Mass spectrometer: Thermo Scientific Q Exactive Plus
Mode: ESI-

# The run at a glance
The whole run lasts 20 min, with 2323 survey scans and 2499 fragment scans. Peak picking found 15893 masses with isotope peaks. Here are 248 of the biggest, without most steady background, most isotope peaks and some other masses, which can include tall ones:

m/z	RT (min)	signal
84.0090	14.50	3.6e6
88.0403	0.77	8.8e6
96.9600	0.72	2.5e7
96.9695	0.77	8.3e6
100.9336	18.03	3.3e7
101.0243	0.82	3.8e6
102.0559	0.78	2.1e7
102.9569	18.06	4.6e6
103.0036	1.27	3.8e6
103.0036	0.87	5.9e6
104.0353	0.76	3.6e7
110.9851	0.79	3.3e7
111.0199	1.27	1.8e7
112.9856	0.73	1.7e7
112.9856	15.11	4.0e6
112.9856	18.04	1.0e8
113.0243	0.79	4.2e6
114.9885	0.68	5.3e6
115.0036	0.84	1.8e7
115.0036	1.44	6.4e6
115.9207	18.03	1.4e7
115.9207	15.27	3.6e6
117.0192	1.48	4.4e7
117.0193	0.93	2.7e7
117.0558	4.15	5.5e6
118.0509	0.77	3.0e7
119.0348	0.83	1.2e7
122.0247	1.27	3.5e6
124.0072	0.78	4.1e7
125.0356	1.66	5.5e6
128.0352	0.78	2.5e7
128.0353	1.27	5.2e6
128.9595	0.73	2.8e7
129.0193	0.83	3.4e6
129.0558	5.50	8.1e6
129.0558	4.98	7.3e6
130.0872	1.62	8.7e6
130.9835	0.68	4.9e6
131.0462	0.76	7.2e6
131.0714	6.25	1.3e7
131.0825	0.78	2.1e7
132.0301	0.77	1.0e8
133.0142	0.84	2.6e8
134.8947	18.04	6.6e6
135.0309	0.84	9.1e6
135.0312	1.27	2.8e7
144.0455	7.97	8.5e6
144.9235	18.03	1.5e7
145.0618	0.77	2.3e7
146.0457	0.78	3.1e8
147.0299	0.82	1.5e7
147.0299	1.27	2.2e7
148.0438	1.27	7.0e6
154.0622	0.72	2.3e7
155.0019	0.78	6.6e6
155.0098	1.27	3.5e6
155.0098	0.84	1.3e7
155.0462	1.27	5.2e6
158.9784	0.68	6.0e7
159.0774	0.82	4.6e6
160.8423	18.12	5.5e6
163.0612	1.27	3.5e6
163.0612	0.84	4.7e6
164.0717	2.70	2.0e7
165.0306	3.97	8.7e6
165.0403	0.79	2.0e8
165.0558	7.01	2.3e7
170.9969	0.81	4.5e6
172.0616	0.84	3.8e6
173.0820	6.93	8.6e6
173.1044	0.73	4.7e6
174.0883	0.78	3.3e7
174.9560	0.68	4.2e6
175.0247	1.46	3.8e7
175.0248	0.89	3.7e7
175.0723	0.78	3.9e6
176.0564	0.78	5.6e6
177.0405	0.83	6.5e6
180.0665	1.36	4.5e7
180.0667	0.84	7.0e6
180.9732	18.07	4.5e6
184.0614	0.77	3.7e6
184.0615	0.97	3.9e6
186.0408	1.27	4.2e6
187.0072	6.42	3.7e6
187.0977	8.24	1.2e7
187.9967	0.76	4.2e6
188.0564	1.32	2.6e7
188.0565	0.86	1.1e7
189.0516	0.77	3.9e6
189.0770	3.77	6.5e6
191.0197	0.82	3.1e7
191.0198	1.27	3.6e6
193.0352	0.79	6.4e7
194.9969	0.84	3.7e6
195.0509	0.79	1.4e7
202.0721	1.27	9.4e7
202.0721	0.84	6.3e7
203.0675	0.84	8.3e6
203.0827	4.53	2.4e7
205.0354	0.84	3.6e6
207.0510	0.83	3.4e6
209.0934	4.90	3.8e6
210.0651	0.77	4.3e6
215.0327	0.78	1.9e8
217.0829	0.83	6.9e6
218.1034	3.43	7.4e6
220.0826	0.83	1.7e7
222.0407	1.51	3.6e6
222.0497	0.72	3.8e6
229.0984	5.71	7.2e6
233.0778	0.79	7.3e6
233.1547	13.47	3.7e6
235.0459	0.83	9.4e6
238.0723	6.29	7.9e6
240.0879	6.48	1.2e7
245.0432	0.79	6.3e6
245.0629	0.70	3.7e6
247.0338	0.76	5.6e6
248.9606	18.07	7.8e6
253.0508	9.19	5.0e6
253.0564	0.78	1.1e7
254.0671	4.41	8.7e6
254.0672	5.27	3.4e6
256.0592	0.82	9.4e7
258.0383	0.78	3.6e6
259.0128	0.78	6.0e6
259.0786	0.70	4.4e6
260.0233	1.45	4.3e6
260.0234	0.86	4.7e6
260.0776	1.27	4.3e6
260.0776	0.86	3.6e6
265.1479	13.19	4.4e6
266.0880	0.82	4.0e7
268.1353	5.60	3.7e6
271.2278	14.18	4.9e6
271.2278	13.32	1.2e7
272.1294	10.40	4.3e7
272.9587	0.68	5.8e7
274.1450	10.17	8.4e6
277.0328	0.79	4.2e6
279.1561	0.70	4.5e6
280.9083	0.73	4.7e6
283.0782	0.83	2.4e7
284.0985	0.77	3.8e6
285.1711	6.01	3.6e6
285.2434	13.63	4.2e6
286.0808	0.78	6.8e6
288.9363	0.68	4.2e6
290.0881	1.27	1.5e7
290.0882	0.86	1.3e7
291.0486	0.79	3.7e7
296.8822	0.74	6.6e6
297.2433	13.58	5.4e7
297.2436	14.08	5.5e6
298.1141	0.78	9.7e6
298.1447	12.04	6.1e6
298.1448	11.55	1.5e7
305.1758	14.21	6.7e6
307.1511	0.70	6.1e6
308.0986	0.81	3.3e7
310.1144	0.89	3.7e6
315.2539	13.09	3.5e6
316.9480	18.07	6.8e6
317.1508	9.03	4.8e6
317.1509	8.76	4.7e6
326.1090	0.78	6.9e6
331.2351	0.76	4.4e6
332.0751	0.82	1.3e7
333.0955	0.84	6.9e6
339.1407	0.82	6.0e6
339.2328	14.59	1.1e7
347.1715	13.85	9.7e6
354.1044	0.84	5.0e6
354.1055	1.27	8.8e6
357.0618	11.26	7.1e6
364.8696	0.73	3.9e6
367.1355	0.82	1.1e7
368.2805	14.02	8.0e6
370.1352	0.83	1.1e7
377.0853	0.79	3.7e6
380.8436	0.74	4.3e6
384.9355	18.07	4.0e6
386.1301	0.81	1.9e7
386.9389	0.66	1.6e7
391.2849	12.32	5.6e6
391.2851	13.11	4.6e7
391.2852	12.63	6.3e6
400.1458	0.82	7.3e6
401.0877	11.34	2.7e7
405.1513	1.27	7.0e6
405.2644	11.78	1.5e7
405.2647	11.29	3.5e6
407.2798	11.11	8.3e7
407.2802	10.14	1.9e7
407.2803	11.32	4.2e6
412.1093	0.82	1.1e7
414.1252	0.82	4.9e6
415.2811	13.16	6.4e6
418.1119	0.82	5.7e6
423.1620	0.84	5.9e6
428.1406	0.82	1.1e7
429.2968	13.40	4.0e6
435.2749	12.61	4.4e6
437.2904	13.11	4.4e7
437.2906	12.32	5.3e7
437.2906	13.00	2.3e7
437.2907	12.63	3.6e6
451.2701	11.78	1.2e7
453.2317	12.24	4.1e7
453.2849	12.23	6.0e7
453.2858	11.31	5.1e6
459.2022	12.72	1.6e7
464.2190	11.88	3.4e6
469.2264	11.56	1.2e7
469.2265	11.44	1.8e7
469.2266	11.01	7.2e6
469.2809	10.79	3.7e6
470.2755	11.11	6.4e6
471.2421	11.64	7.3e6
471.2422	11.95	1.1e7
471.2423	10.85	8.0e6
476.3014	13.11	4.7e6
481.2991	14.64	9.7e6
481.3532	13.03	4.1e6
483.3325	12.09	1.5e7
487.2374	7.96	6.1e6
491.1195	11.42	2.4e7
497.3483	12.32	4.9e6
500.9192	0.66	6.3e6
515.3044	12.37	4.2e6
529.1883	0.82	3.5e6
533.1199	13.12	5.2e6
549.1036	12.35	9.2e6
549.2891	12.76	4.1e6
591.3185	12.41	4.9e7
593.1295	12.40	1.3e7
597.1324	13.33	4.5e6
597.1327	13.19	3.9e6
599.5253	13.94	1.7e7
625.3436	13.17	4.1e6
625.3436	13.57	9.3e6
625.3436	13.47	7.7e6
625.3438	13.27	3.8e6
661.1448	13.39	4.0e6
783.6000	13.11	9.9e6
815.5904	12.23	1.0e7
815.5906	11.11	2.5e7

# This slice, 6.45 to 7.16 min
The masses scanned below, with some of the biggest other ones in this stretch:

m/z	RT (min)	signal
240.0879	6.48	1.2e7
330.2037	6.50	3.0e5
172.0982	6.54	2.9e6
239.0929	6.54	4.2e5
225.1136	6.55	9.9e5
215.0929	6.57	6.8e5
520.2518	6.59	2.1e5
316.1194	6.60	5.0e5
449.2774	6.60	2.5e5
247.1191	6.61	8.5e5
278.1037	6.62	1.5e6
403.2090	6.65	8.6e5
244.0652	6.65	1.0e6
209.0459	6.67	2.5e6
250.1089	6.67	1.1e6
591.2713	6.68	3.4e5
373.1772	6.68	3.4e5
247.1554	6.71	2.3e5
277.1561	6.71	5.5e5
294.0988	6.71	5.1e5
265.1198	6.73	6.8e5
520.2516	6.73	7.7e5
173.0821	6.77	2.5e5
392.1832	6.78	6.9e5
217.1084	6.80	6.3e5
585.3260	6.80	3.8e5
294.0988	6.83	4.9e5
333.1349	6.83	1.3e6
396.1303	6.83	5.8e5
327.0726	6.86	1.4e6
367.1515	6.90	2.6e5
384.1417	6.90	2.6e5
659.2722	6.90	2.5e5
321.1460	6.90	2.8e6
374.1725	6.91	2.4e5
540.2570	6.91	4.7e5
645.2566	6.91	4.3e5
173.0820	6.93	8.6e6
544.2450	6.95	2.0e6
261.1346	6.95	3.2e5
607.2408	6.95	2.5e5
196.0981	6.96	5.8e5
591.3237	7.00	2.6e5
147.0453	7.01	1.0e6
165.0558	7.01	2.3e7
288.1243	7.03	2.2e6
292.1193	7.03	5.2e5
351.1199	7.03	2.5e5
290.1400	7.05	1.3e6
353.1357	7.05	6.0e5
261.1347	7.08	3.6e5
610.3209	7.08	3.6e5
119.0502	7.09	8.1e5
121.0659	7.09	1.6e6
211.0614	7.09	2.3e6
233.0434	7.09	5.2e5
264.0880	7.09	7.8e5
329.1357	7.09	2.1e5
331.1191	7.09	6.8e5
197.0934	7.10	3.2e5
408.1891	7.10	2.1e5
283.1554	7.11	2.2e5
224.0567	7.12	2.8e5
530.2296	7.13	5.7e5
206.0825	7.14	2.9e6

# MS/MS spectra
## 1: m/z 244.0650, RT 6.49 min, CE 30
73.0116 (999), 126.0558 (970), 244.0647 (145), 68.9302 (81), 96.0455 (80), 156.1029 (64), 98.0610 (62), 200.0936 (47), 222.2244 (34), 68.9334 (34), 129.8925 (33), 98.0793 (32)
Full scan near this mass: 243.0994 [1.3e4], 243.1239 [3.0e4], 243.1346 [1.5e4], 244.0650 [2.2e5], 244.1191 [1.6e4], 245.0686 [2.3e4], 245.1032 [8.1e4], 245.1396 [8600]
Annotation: Likely formula C10H15NO4S ([M-H]-, ion C10H14NO4S-).
Fragment ions:
244.0647 = C10H14NO4S- (precursor)
200.0936 = C9H14NO4- (loss of CS)
156.1029 = C8H14NO2- (loss of C2O2S)
126.0558 = C6H8NO2-
98.0610 = C5H8NO-
96.0455 = C5H6NO-
73.0116 = C3H5S-

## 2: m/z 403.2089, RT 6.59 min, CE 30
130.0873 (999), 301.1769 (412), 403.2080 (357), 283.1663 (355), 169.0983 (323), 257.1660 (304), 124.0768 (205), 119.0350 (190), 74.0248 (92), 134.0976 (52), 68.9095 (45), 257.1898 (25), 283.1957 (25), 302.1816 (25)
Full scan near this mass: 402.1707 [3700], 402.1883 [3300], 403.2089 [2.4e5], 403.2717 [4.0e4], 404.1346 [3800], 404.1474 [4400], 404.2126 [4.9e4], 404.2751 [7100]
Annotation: Likely formula C18H32N2O8 ([M-H]-, ion C18H31N2O8-). Class: Carboxylic acids and derivatives.
Fragment ions:
403.2080 = C18H31N2O8- (precursor)
301.1769 = C14H25N2O5-
283.1663 = C14H23N2O4-
257.1660 = C16H21N2O-
169.0983 = C8H13N2O2-
134.0976 = C9H12N-
130.0873 = C6H12NO2-
124.0768 = C7H10NO-
119.0350 = C4H7O4-
74.0248 = C2H4NO2-

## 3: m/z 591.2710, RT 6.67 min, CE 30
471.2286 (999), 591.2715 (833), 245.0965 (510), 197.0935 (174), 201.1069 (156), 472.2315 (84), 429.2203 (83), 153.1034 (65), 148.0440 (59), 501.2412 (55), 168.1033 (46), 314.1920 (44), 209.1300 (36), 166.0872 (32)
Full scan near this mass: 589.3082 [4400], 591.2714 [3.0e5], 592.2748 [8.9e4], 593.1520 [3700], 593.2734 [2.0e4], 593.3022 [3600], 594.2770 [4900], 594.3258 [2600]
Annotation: Ranked ion formulas (unconfirmed): C25H43N4O10S- 0.71. The first would be C25H44N4O10S as [M-H]-. Assuming C25H43N4O10S-: fragments: 471.2286 C21H35N4O6S-, 201.1069 C9H17N2OS-, 197.0935 C9H13N2O3-, 168.1033 C9H14NO2-, 153.1034 C8H13N2O-, 148.0440 C5H10NO2S-. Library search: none.

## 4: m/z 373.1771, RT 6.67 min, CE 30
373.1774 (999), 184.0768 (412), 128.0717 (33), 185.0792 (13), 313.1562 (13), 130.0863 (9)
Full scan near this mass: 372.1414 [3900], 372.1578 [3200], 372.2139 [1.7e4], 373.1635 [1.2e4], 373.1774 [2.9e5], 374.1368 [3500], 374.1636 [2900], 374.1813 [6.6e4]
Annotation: Tentative composition C20H25N2O5-.
Fragment ions:
373.1774 = C20H25N2O5- (precursor)
184.0768 = C12H10NO-
128.0717 = C6H10NO2-

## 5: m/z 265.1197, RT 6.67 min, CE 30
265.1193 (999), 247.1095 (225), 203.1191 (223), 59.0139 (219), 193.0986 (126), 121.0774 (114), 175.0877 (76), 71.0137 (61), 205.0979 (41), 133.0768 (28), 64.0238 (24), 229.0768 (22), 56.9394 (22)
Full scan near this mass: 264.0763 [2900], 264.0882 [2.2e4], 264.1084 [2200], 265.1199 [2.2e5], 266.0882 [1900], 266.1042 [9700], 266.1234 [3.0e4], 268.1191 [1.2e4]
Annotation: Tentative composition C13H17N2O4-.
Fragment ions:
265.1193 = C13H17N2O4- (precursor)
247.1095 = C13H15N2O3- (loss of H2O)
205.0979 = C11H13N2O2- (loss of C2H4O2)
203.1191 = C12H15N2O- (loss of CH2O3)
193.0986 = C10H13N2O2- (loss of C3H4O2)
175.0877 = C10H11N2O- (loss of C3H6O3)
133.0768 = C8H9N2-
121.0774 = C7H9N2-
71.0137 = C3H3O2-
59.0139 = C2H3O2-

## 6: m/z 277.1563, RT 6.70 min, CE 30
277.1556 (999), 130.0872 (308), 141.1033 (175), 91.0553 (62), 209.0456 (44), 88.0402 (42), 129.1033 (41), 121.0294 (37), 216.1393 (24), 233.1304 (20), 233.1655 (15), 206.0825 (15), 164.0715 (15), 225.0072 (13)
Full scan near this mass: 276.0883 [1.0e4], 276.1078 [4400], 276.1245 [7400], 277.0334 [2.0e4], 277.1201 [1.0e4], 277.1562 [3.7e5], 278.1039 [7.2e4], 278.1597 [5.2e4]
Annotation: Ion formula C15H21N2O3-; adduct and structure open. Class: Carboxylic acids and derivatives.
Fragment ions:
277.1556 = C15H21N2O3- (precursor)
233.1655 = C14H21N2O- (loss of CO2)
216.1393 = C14H18NO- (loss of CH3NO2)
206.0825 = C11H12NO3- (loss of C4H9N)
164.0715 = C9H10NO2-
141.1033 = C7H13N2O-
130.0872 = C6H12NO2-
129.1033 = C6H13N2O-
121.0294 = C7H5O2-
91.0553 = C7H7-
88.0402 = C3H6NO2-

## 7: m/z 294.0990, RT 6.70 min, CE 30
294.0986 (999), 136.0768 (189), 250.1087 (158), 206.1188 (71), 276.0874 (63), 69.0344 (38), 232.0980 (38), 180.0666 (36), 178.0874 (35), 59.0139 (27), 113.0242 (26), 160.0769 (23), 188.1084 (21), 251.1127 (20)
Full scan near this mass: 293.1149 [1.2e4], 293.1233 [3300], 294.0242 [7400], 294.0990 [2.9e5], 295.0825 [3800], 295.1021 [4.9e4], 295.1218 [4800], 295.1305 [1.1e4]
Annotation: Likely formula C14H17NO6 ([M-H]-, ion C14H16NO6-).
Fragment ions:
294.0986 = C14H16NO6- (precursor)
276.0874 = C14H14NO5- (loss of H2O)
250.1087 = C13H16NO4- (loss of CO2)
232.0980 = C13H14NO3- (loss of CH2O3)
206.1188 = C12H16NO2- (loss of C2O4)
188.1084 = C12H14NO-
180.0666 = C9H10NO3-
178.0874 = C10H12NO2-
160.0769 = C10H10NO-
136.0768 = C8H10NO-
113.0242 = C5H5O3-
69.0344 = C4H5O-
59.0139 = C2H3O2-

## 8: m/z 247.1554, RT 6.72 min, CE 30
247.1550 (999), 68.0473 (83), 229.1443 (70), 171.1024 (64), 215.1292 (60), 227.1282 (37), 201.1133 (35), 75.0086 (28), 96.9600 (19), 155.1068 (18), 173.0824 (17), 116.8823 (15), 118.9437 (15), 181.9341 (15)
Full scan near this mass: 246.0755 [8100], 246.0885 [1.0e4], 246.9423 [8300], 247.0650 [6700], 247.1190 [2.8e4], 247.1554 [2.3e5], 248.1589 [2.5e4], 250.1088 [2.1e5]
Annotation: Tentative composition C12H23O5-.
Fragment ions:
247.1550 = C12H23O5- (precursor)
229.1443 = C12H21O4- (loss of H2O)
215.1292 = C11H19O4- (loss of CH4O)
201.1133 = C10H17O4- (loss of C2H6O)
173.0824 = C8H13O4- (loss of C4H10O)
171.1024 = C9H15O3- (loss of C3H8O2)
155.1068 = C9H15O2- (loss of C3H8O3)
75.0086 = C2H3O3-
Ranked candidates for C11H22O3 [M+HCOO]-:
ethyl 8-hydroxynonanoate, CCOC(=O)CCCCCCC(C)O 0.11
other 0.89

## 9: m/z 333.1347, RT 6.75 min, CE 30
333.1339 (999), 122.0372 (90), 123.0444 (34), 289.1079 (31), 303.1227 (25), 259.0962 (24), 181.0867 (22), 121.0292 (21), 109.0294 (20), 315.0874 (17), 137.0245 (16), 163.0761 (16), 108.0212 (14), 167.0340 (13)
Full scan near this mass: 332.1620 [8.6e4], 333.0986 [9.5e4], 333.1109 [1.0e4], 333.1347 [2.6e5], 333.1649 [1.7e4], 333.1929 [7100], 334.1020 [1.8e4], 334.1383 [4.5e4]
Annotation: Ion formula C18H21O6-; adduct and structure open.
Fragment ions:
333.1339 = C18H21O6- (precursor)
303.1227 = C17H19O5- (loss of CH2O)
289.1079 = C16H17O5- (loss of C2H4O)
181.0867 = C10H13O3-
167.0340 = C8H7O4-
163.0761 = C10H11O2-
137.0245 = C7H5O3-
123.0444 = C7H7O2-
122.0372 = C7H6O2-•
121.0292 = C7H5O2-
109.0294 = C6H5O2-
108.0212 = C6H4O2-•

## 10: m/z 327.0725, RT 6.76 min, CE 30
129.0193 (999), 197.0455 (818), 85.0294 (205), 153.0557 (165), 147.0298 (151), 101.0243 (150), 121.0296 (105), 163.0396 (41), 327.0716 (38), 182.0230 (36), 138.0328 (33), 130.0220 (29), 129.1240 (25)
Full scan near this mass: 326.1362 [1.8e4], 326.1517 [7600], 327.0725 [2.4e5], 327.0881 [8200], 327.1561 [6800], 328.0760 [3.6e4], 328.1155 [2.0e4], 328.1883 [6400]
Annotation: Ion formula C14H15O9-; adduct and structure open.
Fragment ions:
327.0716 = C14H15O9- (precursor)
197.0455 = C9H9O5-
163.0396 = C9H7O3-
153.0557 = C8H9O3-
147.0298 = C5H7O5-
129.0193 = C5H5O4-
121.0296 = C7H5O2-
101.0243 = C4H5O3-
85.0294 = C4H5O2-

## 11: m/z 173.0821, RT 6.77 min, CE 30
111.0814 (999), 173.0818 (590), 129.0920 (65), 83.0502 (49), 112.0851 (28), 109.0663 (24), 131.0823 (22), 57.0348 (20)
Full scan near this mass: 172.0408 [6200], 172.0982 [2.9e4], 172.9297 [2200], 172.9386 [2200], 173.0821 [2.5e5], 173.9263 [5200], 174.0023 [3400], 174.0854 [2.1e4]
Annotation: C8H14O4, seen as [M-H]-. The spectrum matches Suberic acid, O=C(O)CCCCCCC(=O)O (MSI level 2). Belongs to Lipids and lipid-like molecules > Fatty Acyls.
Fragment ions:
173.0818 = C8H13O4- (precursor)
129.0920 = C7H13O2- (loss of CO2)
111.0814 = C7H11O- (loss of CH2O3)
109.0663 = C7H9O- (loss of CH2O2 + H2O)
83.0502 = C5H7O- (loss of C3H6O3)
57.0348 = C3H5O-

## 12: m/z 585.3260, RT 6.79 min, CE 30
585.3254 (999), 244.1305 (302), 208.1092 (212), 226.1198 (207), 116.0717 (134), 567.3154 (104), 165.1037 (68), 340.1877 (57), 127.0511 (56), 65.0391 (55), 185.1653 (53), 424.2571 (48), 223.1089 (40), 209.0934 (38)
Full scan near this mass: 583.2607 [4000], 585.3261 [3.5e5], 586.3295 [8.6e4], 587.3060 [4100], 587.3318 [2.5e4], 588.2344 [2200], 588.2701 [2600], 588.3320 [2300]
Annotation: Likely formula C26H46N6O9 ([M-H]-, ion C26H45N6O9-). Class: Carboxylic acids and derivatives.
Fragment ions:
585.3254 = C26H45N6O9- (precursor)
567.3154 = C26H43N6O8- (loss of H2O)
424.2571 = C20H34N5O5-
340.1877 = C16H26N3O5-
244.1305 = C10H18N3O4-
226.1198 = C10H16N3O3-
223.1089 = C11H15N2O3-
209.0934 = C10H13N2O3-
208.1092 = C10H14N3O2-
185.1653 = C10H21N2O-
165.1037 = C9H13N2O-
127.0511 = C5H7N2O2-
116.0717 = C5H10NO2-
65.0391 = C5H5-

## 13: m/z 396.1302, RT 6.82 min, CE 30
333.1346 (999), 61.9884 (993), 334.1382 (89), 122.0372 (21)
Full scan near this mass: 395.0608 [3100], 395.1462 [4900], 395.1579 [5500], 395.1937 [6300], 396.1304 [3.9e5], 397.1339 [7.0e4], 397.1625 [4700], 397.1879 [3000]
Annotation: The ion is best explained as C18H22NO9-.

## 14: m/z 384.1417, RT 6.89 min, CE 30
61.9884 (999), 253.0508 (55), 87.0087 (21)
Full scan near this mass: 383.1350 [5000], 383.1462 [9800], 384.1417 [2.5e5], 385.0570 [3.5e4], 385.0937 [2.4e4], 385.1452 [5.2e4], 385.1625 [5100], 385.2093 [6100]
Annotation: Tentative composition C16H22N3O8-. This scan alone may not settle the call.
Fragment ions:
253.0508 = C15H9O4-

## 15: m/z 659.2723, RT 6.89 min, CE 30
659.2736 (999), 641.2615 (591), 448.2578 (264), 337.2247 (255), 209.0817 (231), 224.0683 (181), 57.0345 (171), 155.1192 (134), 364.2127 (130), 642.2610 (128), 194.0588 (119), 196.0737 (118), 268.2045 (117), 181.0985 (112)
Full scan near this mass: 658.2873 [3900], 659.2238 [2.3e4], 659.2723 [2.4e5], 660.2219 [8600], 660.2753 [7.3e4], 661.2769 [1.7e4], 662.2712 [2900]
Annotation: Neutral losses: H2O to 641.2615. Ranked ion formulas (unconfirmed): C35H39N4O9- 0.31. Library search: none.

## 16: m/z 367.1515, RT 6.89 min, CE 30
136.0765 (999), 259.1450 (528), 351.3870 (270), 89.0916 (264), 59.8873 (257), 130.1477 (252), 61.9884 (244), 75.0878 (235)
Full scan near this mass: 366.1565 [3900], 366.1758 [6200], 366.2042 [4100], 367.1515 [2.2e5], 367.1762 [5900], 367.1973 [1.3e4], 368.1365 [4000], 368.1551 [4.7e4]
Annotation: Ion formula C17H23N2O7-; adduct and structure open. This ion alone may not settle the call.
Fragment ions:
259.1450 = C15H19N2O2-
136.0765 = C8H10NO-

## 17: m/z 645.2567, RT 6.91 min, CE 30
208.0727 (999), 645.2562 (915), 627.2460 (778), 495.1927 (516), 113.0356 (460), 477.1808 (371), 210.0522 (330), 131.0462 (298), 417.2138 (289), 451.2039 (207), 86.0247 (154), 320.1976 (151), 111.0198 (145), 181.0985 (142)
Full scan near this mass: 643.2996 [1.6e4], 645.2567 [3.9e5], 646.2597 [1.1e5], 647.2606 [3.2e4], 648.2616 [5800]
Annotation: Neutral losses: H2O to 627.2460. Ranked ion formulas (unconfirmed): C31H38FN4O10- 0.68; C34H37N4O9- 0.30. The first would be C31H39FN4O10 as [M-H]-. Assuming C31H38FN4O10-: assigned ions: 627.2460 C31H36FN4O9-, 131.0462 C4H7N2O3-, 113.0356 C4H5N2O2-, 111.0198 C4H3N2O2-, 86.0247 C3H4NO2-. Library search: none.

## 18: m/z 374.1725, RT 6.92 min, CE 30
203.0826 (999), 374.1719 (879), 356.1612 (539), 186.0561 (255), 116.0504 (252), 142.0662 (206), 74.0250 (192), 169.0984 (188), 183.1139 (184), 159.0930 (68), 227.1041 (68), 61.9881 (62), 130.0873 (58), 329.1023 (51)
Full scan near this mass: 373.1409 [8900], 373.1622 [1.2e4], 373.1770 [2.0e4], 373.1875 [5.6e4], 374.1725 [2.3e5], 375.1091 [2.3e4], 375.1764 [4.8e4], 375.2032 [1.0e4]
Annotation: Likely formula C19H25N3O5 ([M-H]-, ion C19H24N3O5-). Class: Carboxylic acids and derivatives.
Fragment ions:
374.1719 = C19H24N3O5- (precursor)
356.1612 = C19H22N3O4- (loss of H2O)
227.1041 = C10H15N2O4-
203.0826 = C11H11N2O2-
186.0561 = C11H8NO2-
183.1139 = C9H15N2O2-
169.0984 = C8H13N2O2-
159.0930 = C10H11N2-
142.0662 = C10H8N-
130.0873 = C6H12NO2-
116.0504 = C8H6N-
74.0250 = C2H4NO2-

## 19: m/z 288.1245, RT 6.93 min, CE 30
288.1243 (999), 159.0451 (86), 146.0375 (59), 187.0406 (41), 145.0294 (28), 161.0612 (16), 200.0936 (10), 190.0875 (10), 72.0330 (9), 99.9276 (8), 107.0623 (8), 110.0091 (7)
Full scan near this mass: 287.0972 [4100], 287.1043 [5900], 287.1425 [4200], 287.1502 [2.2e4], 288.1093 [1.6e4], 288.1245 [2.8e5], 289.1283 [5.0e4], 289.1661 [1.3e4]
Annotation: [M-H]- of C16H19NO4; best candidate, uncertain: O=C(C=CC=Cc1ccc(O)c(O)c1)N1CCC(O)CC1.
Fragment ions:
288.1243 = C16H18NO4- (precursor)
200.0936 = C9H14NO4- (loss of C7H4)
190.0875 = C11H12NO2- (loss of C5H6O2)
187.0406 = C11H7O3-
161.0612 = C10H9O2-
159.0451 = C10H7O2-
146.0375 = C9H6O2-•
145.0294 = C9H5O2-
Ranked candidates for C16H19NO4 [M-H]-:
O=C(C=CC=Cc1ccc(O)c(O)c1)N1CCC(O)CC1 0.53
other 0.47

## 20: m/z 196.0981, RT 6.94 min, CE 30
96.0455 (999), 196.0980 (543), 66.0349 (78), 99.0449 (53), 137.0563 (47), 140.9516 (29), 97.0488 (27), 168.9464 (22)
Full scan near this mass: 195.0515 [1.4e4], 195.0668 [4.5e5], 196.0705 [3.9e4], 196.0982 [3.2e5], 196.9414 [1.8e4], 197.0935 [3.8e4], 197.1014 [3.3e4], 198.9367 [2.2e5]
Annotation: Likely formula C10H15NO3 ([M-H]-, ion C10H14NO3-).
Fragment ions:
196.0980 = C10H14NO3- (precursor)
99.0449 = C5H7O2- (loss of C5H7NO)
96.0455 = C5H6NO-
66.0349 = C4H4N-

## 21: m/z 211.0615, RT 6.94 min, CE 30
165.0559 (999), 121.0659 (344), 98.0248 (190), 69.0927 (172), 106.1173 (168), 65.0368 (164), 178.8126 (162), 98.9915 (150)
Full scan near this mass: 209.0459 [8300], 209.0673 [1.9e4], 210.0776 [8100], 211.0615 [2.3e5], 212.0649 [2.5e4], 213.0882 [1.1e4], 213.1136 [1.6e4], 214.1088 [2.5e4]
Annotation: Ion formula C10H11O5-; adduct and structure open.
Fragment ions:
165.0559 = C9H9O3- (loss of CH2O2)
121.0659 = C8H9O- (loss of C2H2O4)

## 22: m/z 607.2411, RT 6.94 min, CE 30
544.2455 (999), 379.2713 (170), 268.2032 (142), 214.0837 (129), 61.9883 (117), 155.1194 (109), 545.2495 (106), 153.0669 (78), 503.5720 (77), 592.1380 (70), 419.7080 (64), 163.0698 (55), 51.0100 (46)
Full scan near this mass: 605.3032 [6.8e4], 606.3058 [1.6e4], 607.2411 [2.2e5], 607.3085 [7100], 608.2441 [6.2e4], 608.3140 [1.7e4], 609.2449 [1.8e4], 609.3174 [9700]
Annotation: No confident formula. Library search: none.

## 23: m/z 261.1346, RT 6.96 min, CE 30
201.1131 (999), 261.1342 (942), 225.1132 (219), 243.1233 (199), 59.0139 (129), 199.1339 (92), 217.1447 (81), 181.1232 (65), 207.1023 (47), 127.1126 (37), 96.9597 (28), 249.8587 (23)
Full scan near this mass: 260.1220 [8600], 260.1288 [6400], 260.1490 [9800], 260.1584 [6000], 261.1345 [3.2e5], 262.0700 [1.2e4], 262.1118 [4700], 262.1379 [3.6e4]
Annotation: Ion formula C12H21O6-; adduct and structure open.
Fragment ions:
261.1342 = C12H21O6- (precursor)
243.1233 = C12H19O5- (loss of H2O)
225.1132 = C12H17O4- (loss of 2 H2O)
217.1447 = C11H21O4- (loss of CO2)
207.1023 = C12H15O3- (loss of 3 H2O)
201.1131 = C10H17O4- (loss of C2H4O2)
199.1339 = C11H19O3- (loss of CH2O3)
181.1232 = C11H17O2- (loss of CH4O4)
59.0139 = C2H3O2-

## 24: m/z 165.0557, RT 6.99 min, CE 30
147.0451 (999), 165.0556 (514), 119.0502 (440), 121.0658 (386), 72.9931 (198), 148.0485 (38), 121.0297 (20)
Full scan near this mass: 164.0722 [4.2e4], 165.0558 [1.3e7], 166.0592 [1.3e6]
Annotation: Ion formula C9H9O3-; adduct and structure open.
Fragment ions:
165.0556 = C9H9O3- (precursor)
147.0451 = C9H7O2- (loss of H2O)
121.0658 = C8H9O- (loss of CO2)
119.0502 = C8H7O- (loss of CH2O2)
72.9931 = C2HO3- (loss of C7H8)

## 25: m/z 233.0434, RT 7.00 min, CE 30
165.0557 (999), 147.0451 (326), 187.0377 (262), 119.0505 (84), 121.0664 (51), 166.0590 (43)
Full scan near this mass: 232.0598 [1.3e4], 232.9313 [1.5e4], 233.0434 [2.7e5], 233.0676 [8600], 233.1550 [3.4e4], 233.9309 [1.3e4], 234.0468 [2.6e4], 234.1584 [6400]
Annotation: Appears at about the same time as scan 21, and together they fit one molecule, C9H10O3, as [M+HCOO]- there and [M-H+HCOONa]- here. So this ion is probably C10H10NaO5-.
Fragment ions:
187.0377 = C9H8NaO3- (loss of CH2O2)
165.0557 = C9H9O3- (loss of CHNaO2)
147.0451 = C9H7O2- (loss of CH3NaO3)
121.0664 = C8H9O-
119.0505 = C8H7O-

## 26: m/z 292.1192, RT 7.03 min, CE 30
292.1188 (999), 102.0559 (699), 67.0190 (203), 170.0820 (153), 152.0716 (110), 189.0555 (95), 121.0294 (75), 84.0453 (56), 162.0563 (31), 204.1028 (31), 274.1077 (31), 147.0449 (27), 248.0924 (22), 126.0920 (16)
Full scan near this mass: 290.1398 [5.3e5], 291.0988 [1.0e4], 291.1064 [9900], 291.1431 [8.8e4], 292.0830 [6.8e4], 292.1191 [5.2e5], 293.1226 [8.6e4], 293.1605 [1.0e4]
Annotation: Likely formula C15H19NO5 ([M-H]-, ion C15H18NO5-).
Fragment ions:
292.1188 = C15H18NO5- (precursor)
274.1077 = C15H16NO4- (loss of H2O)
204.1028 = C12H14NO2- (loss of C3H4O3)
189.0555 = C11H9O3-
170.0820 = C8H12NO3-
162.0563 = C9H8NO2-
152.0716 = C8H10NO2-
121.0294 = C7H5O2-
102.0559 = C4H8NO2-
84.0453 = C4H6NO-
67.0190 = C4H3O-

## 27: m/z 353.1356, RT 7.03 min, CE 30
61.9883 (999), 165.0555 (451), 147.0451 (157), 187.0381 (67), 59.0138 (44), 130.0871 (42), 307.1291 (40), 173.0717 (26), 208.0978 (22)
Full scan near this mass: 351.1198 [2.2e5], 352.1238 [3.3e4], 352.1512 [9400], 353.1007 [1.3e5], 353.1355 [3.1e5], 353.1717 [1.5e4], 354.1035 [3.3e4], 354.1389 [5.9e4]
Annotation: Tentative composition C16H21N2O7-.
Fragment ions:
165.0555 = C9H9O3-
147.0451 = C9H7O2-
130.0871 = C6H12NO2-
59.0138 = C2H3O2-

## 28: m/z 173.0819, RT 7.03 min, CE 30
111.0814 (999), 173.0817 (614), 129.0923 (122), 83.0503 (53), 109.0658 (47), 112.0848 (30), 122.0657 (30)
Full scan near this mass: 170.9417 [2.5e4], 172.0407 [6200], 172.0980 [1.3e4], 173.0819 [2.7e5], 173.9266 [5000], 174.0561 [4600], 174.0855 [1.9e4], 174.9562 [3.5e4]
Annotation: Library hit: Suberic acid; C8H14O4; [M-H]-; O=C(O)CCCCCCC(=O)O. Stereochemistry is not determined.
Fragment ions:
173.0817 = C8H13O4- (precursor)
129.0923 = C7H13O2- (loss of CO2)
111.0814 = C7H11O- (loss of CH2O3)
109.0658 = C7H9O- (loss of CH2O2 + H2O)
83.0503 = C5H7O- (loss of C3H6O3)

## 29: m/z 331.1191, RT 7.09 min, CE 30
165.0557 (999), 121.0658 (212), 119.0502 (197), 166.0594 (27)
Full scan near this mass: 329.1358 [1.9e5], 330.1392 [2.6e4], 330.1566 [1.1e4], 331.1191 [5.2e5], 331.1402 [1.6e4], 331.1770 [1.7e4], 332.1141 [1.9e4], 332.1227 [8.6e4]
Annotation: Comes out with scan 21, and the two masses fit one molecule, C9H10O3, as [M+HCOO]- there and [2M-H]- here. That would make the ion C18H19O6-.
Fragment ions:
165.0557 = C9H9O3-
121.0658 = C8H9O-
119.0502 = C8H7O-

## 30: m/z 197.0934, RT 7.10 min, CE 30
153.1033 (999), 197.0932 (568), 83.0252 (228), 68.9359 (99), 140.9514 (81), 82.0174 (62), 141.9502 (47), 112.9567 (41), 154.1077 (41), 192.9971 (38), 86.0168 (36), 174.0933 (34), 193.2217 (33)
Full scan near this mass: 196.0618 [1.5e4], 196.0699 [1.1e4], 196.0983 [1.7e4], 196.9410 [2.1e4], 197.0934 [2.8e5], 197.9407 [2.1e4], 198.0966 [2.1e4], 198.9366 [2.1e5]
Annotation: Likely formula C9H14N2O3 ([M-H]-, ion C9H13N2O3-).
Fragment ions:
197.0932 = C9H13N2O3- (precursor)
153.1033 = C8H13N2O- (loss of CO2)
83.0252 = C3H3N2O-

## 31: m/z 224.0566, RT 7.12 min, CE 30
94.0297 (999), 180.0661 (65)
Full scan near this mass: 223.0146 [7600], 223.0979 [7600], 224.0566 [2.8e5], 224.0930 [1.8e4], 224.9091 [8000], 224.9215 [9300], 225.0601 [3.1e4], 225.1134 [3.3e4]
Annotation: Likely formula C10H11NO5 ([M-H]-, ion C10H10NO5-).
Fragment ions:
180.0661 = C9H10NO3- (loss of CO2)
94.0297 = C5H4NO-
Ranked candidates for C10H11NO5 [M-H]-:
2-(2-formylpyrrol-1-yl)pentanedioic acid, O=Cc1cccn1C(CCC(=O)O)C(=O)O 0.13
O=Cc1ccc(C(=O)O)n1CCCC(=O)O (in silico) 0.12
other 0.75

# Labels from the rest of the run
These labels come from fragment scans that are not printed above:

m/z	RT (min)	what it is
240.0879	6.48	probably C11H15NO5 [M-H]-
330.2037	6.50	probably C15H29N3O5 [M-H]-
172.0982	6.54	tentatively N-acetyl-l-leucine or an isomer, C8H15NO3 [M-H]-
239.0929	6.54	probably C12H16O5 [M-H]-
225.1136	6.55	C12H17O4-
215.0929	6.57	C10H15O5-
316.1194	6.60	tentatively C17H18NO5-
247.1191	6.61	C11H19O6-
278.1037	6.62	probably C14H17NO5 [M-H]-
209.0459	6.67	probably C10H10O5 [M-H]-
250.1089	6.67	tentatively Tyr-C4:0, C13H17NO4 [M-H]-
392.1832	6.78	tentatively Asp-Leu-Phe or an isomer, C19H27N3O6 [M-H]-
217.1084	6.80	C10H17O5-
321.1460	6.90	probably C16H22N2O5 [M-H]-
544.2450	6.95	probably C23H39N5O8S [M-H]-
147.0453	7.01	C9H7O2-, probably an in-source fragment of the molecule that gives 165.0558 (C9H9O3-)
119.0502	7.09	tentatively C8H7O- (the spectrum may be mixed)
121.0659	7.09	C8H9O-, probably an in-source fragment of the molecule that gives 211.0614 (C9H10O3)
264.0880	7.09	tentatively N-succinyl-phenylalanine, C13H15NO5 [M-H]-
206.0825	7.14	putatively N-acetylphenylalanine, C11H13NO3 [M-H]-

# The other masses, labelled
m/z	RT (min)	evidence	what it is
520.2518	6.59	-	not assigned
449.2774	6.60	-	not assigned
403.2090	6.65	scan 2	probably C18H32N2O8 [M-H]-
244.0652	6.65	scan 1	probably C10H15NO4S [M-H]-
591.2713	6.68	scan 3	not assigned
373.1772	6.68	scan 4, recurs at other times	tentatively C20H25N2O5- (perhaps background, or a peak's tail)
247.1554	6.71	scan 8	tentatively C12H23O5-
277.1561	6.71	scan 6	C15H21N2O3-
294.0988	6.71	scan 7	probably C14H17NO6 [M-H]-
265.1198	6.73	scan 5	tentatively C13H17N2O4-
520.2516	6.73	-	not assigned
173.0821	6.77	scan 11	putatively Suberic acid, C8H14O4 [M-H]-
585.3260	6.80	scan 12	probably C26H46N6O9 [M-H]-
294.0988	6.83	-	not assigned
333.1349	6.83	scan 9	C18H21O6-
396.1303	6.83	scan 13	C18H22NO9-
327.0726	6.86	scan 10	C14H15O9-
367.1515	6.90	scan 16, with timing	probably [M+HCOO]- of the molecule that gives 321.1460 (C16H22N2O5)
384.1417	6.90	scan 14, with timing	probably [M+NO3]- of the molecule that gives 321.1460 (C16H22N2O5)
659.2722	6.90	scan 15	not assigned
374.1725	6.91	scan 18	probably C19H25N3O5 [M-H]-
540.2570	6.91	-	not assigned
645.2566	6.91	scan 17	not assigned
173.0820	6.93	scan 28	putatively Suberic acid, C8H14O4 [M-H]-
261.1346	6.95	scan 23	C12H21O6-
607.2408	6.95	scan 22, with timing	probably [M+NO3]- of the molecule that gives 544.2450 (C23H39N5O8S)
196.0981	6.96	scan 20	probably C10H15NO3 [M-H]-
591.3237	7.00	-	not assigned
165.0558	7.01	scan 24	C9H9O3-
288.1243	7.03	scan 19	tentatively O=C(C=CC=Cc1ccc(O)c(O)c1)N1CCC(O)CC1, C16H19NO4 [M-H]-
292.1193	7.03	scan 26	probably C15H19NO5 [M-H]-
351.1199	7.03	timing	probably [M+NO3]- of the molecule that gives 288.1243 (tentatively O=C(C=CC=Cc1ccc(O)c(O)c1)N1CCC(O)CC1)
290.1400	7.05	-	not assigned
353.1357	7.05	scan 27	tentatively C16H21N2O7-
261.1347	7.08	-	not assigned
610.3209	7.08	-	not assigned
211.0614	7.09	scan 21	C10H11O5-, which with 233.0434, 331.1191 and 121.0659 fits [M+HCOO]- of C9H10O3
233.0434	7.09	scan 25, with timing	probably [M-H+HCOONa]- of the molecule that gives 211.0614 (C9H10O3)
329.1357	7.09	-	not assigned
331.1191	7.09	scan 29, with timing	probably [2M-H]- of the molecule that gives 211.0614 (C9H10O3)
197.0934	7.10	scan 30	probably C9H14N2O3 [M-H]-
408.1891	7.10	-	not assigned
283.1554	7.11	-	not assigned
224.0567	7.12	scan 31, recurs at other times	probably C10H11NO5 [M-H]- (perhaps background, or a peak's tail)
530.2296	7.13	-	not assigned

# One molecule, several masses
- At 6.90 min, 3 masses probably come from one molecule, C16H22N2O5: 321.1460 [M-H]-, 367.1515 [M+HCOO]- and 384.1417 [M+NO3]-.
- At 6.95 min, 2 masses probably come from one molecule, C23H39N5O8S: 544.2450 [M-H]- and 607.2408 [M+NO3]-.
- At 7.03 min, 2 masses probably come from one molecule, tentatively O=C(C=CC=Cc1ccc(O)c(O)c1)N1CCC(O)CC1 (C16H19NO4): 288.1243 [M-H]- and 351.1199 [M+NO3]-.
- At 7.09 min, 4 masses probably come from one molecule, C9H10O3: 211.0614 [M+HCOO]-, 233.0434 [M-H+HCOONa]-, 331.1191 [2M-H]- and 121.0659 fragment.